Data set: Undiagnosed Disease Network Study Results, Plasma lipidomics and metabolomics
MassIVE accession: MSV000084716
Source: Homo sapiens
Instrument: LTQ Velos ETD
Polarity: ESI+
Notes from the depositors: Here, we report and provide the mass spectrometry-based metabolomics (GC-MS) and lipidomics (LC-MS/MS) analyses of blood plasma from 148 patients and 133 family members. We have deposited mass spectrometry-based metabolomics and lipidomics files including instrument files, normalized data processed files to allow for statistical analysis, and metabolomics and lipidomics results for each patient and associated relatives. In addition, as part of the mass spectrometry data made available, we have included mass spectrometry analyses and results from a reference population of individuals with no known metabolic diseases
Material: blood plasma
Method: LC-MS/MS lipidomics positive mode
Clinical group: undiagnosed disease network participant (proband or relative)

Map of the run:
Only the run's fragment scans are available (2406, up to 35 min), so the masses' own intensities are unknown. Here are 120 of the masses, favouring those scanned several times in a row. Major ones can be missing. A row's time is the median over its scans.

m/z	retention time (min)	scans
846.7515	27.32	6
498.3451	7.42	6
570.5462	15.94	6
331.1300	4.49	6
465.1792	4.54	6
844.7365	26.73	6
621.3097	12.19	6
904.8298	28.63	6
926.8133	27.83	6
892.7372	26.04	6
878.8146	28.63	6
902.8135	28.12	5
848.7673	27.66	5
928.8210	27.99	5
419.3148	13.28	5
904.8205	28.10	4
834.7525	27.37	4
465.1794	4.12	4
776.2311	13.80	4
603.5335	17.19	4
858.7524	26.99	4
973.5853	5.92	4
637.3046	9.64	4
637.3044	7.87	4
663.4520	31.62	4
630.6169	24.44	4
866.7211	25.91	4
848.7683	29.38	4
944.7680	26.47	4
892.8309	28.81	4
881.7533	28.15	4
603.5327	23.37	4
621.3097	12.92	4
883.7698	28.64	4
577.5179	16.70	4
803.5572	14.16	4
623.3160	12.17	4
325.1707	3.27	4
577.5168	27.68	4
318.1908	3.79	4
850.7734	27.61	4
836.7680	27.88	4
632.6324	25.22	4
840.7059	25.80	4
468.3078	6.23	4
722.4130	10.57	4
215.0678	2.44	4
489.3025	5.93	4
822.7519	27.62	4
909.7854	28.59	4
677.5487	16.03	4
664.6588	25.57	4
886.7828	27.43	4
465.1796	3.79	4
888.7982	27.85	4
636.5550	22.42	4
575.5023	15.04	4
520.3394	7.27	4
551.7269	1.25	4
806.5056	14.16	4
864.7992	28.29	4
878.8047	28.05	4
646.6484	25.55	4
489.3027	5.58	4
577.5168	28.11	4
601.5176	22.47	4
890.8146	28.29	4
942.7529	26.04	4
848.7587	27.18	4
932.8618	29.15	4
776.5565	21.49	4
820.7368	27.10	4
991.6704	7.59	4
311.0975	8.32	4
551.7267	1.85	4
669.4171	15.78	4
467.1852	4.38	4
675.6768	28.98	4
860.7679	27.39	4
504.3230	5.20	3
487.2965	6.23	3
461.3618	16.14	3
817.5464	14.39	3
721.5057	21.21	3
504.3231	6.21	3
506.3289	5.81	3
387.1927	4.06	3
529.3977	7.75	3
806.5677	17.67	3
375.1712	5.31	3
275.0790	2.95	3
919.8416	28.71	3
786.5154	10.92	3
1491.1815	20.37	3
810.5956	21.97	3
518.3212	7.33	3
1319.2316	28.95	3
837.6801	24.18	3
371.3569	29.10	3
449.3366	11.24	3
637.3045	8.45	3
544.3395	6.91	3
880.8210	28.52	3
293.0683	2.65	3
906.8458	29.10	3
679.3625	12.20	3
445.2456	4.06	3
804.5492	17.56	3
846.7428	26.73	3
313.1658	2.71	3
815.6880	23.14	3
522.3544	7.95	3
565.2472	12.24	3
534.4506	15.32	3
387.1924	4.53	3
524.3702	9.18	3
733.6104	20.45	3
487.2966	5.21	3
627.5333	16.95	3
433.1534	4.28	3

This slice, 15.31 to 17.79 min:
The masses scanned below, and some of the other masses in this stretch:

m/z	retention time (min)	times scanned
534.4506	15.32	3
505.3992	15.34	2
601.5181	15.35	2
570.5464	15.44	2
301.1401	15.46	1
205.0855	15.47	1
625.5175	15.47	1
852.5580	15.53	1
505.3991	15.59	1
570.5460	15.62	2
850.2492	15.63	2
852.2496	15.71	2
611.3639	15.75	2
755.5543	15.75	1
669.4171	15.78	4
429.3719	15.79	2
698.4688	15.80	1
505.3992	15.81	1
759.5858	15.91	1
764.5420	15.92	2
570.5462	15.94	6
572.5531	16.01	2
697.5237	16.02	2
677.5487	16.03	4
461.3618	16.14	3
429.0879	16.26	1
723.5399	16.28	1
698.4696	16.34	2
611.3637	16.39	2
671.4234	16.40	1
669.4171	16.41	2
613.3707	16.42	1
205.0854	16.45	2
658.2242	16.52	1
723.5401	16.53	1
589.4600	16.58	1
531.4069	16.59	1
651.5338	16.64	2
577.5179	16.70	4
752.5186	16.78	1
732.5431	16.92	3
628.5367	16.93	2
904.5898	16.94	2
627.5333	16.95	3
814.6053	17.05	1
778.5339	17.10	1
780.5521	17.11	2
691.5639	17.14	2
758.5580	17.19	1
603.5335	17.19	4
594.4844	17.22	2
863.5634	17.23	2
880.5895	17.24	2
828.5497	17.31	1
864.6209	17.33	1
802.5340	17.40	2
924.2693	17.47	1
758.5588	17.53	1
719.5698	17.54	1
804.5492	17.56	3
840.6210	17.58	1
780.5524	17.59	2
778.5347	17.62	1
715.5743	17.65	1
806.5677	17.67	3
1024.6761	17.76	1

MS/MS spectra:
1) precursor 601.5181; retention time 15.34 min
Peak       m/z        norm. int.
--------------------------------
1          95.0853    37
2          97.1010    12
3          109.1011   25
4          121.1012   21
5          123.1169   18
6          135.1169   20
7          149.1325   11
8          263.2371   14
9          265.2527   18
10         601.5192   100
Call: Ion C39H69O4+, likely [M+H-H2O]+ of C39H70O5; structure open.
Peak formulas, by exact mass:
- m/z 601.5192 C39H69O4+ precursor
- m/z 265.2527 C18H33O+
- m/z 263.2371 C18H31O+
- m/z 149.1325 C11H17+
- m/z 135.1169 C10H15+
- m/z 123.1169 C9H15+
- m/z 121.1012 C9H13+
- m/z 109.1011 C8H13+
- m/z 97.1010 C7H13+
- m/z 95.0853 C7H11+

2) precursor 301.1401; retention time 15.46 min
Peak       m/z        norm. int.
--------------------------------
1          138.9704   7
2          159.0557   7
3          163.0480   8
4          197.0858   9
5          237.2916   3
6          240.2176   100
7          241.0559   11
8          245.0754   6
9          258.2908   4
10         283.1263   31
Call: The ion is C16H22NaO4+. This ion alone may not settle the call.

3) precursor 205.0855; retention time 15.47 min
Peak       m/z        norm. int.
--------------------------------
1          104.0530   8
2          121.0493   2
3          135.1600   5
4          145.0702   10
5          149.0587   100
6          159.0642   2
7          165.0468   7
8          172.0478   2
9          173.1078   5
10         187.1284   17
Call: Tentative composition C12H13O3+. This scan alone may not settle the call.
Peak formulas, by exact mass:
- m/z 149.0587 C9H9O2+ (C3H4O lost)

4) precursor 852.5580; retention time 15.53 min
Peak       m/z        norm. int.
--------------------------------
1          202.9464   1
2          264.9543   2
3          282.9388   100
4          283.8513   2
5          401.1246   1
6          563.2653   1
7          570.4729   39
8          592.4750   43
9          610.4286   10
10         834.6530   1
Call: Tentative composition C43H83NO13P+. This ion alone may not settle the call.

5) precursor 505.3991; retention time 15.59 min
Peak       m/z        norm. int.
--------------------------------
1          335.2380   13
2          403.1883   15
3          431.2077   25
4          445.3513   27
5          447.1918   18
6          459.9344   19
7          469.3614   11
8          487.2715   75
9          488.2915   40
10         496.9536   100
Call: Tentative composition C30H53N2O4+. This scan alone may not settle the call. Some main peaks are unassigned, so the spectrum may be mixed.

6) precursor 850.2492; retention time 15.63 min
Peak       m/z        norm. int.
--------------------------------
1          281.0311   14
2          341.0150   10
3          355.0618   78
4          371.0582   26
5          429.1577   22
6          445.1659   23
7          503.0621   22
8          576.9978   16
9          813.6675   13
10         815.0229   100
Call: Reads as siloxane background ion. This scan alone may not settle the call.

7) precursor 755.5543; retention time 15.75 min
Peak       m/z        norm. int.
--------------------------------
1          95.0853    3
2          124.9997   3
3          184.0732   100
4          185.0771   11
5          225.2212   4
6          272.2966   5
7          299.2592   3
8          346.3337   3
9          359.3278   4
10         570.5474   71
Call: Formula candidates: C45H75N2O7+ 0.13.

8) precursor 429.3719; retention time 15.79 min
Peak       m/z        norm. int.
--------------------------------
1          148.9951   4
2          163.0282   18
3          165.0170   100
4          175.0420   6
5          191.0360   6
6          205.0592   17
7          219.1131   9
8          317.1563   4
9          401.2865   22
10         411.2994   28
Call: The ion is C29H49O2+. This scan alone may not settle the call. Some main peaks are unassigned, so the spectrum may be mixed.

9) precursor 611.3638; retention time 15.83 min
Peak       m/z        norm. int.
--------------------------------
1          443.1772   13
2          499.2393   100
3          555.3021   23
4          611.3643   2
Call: Tentative composition C40H52O3P+.
Peak formulas, by exact mass:
- m/z 611.3643 C40H52O3P+ precursor
- m/z 555.3021 C36H44O3P+ (C4H8 lost)
- m/z 499.2393 C32H36O3P+
- m/z 443.1772 C28H28O3P+
Ranked candidates for C40H51O3P [M+H]+:
- CC(C)(C)c1ccc(OP(Oc2ccc(-c3ccccc3)cc2)Oc2ccc(C(C)(C)C)cc2C(C)(C)C)c(C(C)(C)C)c1 (in silico) (10%)
- other (90%)

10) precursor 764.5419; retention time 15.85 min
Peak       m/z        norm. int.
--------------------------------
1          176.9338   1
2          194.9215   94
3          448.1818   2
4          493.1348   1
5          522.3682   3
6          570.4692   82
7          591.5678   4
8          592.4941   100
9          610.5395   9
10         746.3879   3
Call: Tentative composition C40H79NO10P+. This scan alone may not settle the call.

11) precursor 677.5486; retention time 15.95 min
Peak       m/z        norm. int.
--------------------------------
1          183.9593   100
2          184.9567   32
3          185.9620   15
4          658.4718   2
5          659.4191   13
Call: Reads as inorganic or metal-containing ion.

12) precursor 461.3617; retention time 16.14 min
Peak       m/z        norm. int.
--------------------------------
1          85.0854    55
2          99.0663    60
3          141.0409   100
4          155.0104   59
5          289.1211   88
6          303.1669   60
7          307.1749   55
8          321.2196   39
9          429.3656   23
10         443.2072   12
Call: Tentative composition C29H49O4+. This scan alone may not settle the call. Some main peaks are unassigned, so the spectrum may be mixed.

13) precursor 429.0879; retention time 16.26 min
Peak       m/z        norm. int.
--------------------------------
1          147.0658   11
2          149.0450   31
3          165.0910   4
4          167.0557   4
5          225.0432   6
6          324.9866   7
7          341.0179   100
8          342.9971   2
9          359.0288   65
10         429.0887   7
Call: Reads as siloxane background ion.

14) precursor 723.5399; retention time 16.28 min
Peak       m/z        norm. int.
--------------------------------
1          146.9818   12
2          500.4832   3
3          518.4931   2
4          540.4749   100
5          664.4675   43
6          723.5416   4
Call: A weak lead: SM 34:2;O2, C39H77N2O6P, [M+Na]+.
Peak formulas, by exact mass:
- m/z 723.5416 C39H77N2NaO6P+ precursor
- m/z 664.4675 C36H68NNaO6P+ (C3H9N lost)
- m/z 146.9818 C2H5NaO4P+

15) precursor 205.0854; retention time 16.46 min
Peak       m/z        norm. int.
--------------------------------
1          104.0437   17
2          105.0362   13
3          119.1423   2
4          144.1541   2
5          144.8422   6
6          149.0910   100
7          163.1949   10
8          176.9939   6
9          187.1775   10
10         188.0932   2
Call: Tentative composition C12H13O3+. This scan alone may not settle the call. Some main peaks are unassigned, so the spectrum may be mixed.

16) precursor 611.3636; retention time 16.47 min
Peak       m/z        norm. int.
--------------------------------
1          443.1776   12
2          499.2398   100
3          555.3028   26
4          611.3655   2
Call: Tentative composition C40H52O3P+.
Peak formulas, by exact mass:
- m/z 611.3655 C40H52O3P+ precursor
- m/z 555.3028 C36H44O3P+ (C4H8 lost)
- m/z 499.2398 C32H36O3P+
- m/z 443.1776 C28H28O3P+
Ranked candidates for C40H51O3P [M+H]+:
- CC(C)(C)c1ccc(OP(Oc2ccc(-c3ccccc3)cc2)Oc2ccc(C(C)(C)C)cc2C(C)(C)C)c(C(C)(C)C)c1 (in silico) (10%)
- other (90%)

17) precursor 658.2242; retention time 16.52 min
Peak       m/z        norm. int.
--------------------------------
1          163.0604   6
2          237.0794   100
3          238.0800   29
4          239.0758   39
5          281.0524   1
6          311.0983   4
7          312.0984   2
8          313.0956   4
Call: Formula candidates: C34H37NNaO11+ 0.17.

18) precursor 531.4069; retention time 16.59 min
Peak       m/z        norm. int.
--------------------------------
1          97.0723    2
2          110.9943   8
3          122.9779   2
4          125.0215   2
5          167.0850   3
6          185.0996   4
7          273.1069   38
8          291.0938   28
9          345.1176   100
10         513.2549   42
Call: Tentative composition C30H59O5S+. This scan alone may not settle the call. Some main peaks are unassigned, so the spectrum may be mixed.

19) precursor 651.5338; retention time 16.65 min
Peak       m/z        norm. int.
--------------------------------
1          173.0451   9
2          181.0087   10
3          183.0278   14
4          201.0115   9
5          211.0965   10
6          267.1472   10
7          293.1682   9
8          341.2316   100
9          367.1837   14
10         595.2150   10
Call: The ion is C43H71O4+. This scan alone may not settle the call. Some main peaks are unassigned, so the spectrum may be mixed.

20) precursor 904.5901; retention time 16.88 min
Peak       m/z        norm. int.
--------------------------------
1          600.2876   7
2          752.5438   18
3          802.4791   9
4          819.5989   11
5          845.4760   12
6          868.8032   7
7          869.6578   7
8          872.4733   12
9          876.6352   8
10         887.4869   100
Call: Tentative composition C47H87NO13P+. Some main peaks are unassigned, so the spectrum may be mixed.

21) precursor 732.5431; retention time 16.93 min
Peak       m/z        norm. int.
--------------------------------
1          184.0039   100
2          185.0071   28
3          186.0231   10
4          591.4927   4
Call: Tentative composition C40H77NO8P+. The selected precursor is its M+2 isotope peak.

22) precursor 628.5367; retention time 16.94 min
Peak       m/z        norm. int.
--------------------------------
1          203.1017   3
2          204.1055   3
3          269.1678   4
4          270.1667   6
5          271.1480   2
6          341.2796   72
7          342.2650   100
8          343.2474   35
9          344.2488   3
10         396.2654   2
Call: Tentative composition C41H71O4+. The selected precursor is its M+1 isotope peak.

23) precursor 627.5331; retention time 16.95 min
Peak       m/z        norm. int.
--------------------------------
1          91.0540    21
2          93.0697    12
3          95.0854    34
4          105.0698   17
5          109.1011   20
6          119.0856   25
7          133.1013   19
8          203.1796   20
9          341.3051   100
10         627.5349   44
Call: Tentative composition C41H71O4+.
Peak formulas, by exact mass:
- m/z 627.5349 C41H71O4+ precursor
- m/z 341.3051 C21H41O3+
- m/z 203.1796 C15H23+
- m/z 133.1013 C10H13+
- m/z 119.0856 C9H11+
- m/z 109.1011 C8H13+
- m/z 105.0698 C8H9+
- m/z 95.0854 C7H11+
- m/z 93.0697 C7H9+
- m/z 91.0540 C7H7+

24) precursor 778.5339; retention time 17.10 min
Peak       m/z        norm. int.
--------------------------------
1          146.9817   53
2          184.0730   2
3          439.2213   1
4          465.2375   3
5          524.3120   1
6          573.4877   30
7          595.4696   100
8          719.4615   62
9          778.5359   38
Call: Tentative composition C42H78NNaO8P+.
Peak formulas, by exact mass:
- m/z 778.5359 C42H78NNaO8P+ precursor
- m/z 719.4615 C39H69NaO8P+ (C3H9N lost)
- m/z 573.4877 C37H65O4+
- m/z 146.9817 C2H5NaO4P+

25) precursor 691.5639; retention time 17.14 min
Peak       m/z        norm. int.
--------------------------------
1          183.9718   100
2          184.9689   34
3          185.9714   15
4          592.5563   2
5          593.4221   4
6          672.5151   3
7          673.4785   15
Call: Reads as inorganic or metal-containing ion. This scan alone may not settle the call.

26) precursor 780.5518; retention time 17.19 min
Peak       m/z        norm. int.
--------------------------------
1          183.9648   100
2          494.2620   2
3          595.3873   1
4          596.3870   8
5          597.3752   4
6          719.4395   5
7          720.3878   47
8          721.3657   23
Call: Ion C44H79NO8P+, likely [M+H]+ of C44H78NO8P; structure open. Class: Glycerophospholipids. This scan alone may not settle the call.
Peak formulas, by exact mass:
- m/z 183.9648 C2H3NO7P+

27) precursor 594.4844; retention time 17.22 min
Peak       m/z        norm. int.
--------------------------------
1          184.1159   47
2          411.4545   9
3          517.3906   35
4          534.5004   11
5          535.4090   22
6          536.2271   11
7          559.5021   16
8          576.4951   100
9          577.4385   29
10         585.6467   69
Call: The ion is C32H69NO6P+. This scan alone may not settle the call. Some main peaks are unassigned, so the spectrum may be mixed.

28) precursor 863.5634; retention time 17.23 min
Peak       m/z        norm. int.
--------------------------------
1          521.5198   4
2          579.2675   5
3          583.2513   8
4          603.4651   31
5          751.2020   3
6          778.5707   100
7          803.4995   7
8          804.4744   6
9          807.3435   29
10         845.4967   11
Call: Ion C45H84O13P+, likely [M+H]+ of C45H83O13P; structure open. This scan alone may not settle the call.
Peak formulas, by exact mass:
- m/z 583.2513 C25H44O13P+

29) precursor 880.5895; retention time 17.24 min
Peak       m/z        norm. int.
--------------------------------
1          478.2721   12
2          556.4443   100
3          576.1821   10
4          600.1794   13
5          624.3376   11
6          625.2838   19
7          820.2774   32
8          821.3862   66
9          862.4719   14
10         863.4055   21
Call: Tentative composition C45H87NO13P+. This scan alone may not settle the call.

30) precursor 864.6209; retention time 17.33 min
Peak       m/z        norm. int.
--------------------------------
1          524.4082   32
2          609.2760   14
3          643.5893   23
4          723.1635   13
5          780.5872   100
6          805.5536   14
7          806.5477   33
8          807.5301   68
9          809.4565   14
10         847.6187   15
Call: Tentative composition C46H90NO11S+. This scan alone may not settle the call.

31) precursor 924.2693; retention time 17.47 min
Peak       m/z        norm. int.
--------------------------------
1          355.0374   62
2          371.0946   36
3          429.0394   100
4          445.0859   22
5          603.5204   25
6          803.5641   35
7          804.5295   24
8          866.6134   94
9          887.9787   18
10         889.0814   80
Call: Reads as siloxane background ion. This scan alone may not settle the call.

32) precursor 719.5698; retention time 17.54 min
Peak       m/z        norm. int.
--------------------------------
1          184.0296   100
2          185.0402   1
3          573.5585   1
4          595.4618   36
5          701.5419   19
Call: Tentative composition C39H80N2O7P+. This scan alone may not settle the call.

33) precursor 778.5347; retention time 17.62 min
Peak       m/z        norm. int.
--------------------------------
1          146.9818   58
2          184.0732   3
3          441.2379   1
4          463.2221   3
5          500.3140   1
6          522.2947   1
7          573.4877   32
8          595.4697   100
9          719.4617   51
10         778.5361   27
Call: Tentative composition C42H78NNaO8P+. Class: Glycerophospholipids.
Peak formulas, by exact mass:
- m/z 778.5361 C42H78NNaO8P+ precursor
- m/z 719.4617 C39H69NaO8P+ (C3H9N lost)
- m/z 573.4877 C37H65O4+
- m/z 146.9818 C2H5NaO4P+

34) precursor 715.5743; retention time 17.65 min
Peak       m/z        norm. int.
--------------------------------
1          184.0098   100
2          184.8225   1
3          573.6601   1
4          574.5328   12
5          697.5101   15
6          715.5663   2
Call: Tentative composition C40H80N2O6P+. This scan alone may not settle the call.

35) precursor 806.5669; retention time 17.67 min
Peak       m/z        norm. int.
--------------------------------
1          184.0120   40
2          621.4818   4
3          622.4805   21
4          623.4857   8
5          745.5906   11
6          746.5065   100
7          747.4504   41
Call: Tentative composition C46H81NO8P+. This scan alone may not settle the call.

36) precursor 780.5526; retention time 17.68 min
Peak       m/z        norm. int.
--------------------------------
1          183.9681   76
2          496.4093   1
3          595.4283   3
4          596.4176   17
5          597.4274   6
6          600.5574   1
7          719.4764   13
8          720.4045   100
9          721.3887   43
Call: Tentative composition C44H79NO8P+. This scan alone may not settle the call. Some main peaks are unassigned, so the spectrum may be mixed.

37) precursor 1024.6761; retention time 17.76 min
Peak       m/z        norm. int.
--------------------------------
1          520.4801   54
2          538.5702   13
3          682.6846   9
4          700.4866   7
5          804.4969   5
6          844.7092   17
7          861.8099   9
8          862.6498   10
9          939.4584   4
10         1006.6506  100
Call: Tentative composition C52H98NO18+. This scan alone may not settle the call.

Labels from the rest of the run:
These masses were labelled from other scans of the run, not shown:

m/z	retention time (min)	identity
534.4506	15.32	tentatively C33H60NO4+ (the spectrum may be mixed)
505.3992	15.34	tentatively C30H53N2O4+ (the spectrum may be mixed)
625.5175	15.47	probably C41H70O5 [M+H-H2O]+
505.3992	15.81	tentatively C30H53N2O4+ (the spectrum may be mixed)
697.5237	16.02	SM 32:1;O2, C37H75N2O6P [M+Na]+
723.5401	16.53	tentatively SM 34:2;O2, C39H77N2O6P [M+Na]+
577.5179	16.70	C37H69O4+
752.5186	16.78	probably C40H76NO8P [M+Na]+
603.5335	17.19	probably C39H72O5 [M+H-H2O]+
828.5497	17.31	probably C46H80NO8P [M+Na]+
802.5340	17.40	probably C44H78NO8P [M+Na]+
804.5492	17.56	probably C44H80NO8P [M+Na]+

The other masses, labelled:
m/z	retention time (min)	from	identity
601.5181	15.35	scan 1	probably C39H70O5 [M+H-H2O]+
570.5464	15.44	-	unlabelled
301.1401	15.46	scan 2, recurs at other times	probably C16H22NaO4+ (perhaps background, or a peak's tail)
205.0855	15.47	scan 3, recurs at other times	tentatively C12H13O3+ (perhaps background, or a peak's tail)
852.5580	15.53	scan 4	tentatively C43H83NO13P+
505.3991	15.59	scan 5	tentatively C30H53N2O4+ (the spectrum may be mixed)
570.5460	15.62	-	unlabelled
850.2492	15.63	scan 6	probably a siloxane background ion
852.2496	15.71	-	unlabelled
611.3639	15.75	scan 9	tentatively C40H52O3P+
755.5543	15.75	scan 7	unlabelled
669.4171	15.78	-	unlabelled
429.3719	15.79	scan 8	probably C29H49O2+ (the spectrum may be mixed)
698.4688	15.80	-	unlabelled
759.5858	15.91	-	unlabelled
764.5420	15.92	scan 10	tentatively C40H79NO10P+
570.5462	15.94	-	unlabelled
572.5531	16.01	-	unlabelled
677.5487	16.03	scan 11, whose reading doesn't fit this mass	unlabelled
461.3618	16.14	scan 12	tentatively C29H49O4+ (the spectrum may be mixed)
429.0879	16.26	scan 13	probably a siloxane background ion
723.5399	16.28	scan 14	tentatively SM 34:2;O2, C39H77N2O6P [M+Na]+
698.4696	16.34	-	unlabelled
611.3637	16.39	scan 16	tentatively C40H52O3P+
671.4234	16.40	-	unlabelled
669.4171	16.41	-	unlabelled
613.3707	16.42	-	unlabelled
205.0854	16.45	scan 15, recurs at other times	tentatively C12H13O3+ (the spectrum may be mixed) (perhaps background, or a peak's tail)
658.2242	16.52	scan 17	unlabelled
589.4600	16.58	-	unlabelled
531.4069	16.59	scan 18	tentatively C30H59O5S+ (the spectrum may be mixed)
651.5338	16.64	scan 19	probably C43H71O4+ (the spectrum may be mixed)
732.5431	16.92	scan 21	perhaps an isotope peak of C40H77NO8P+
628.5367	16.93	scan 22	perhaps an isotope peak of C41H71O4+
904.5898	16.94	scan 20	tentatively C47H87NO13P+ (the spectrum may be mixed)
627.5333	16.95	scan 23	tentatively C41H71O4+
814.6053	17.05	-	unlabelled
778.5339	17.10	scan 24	tentatively C42H78NNaO8P+
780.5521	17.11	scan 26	probably C44H78NO8P [M+H]+
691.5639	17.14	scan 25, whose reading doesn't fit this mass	unlabelled
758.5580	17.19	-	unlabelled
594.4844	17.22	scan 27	probably C32H69NO6P+ (the spectrum may be mixed)
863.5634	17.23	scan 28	probably C45H83O13P [M+H]+
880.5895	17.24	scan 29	tentatively C45H87NO13P+
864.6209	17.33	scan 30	tentatively C46H90NO11S+
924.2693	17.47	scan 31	probably a siloxane background ion
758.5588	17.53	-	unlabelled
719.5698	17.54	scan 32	tentatively C39H80N2O7P+
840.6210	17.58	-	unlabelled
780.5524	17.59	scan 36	tentatively C44H79NO8P+ (the spectrum may be mixed)
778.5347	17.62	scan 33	tentatively C42H78NNaO8P+
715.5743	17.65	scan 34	tentatively C40H80N2O6P+
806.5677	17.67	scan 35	tentatively C46H81NO8P+
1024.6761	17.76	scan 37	tentatively C52H98NO18+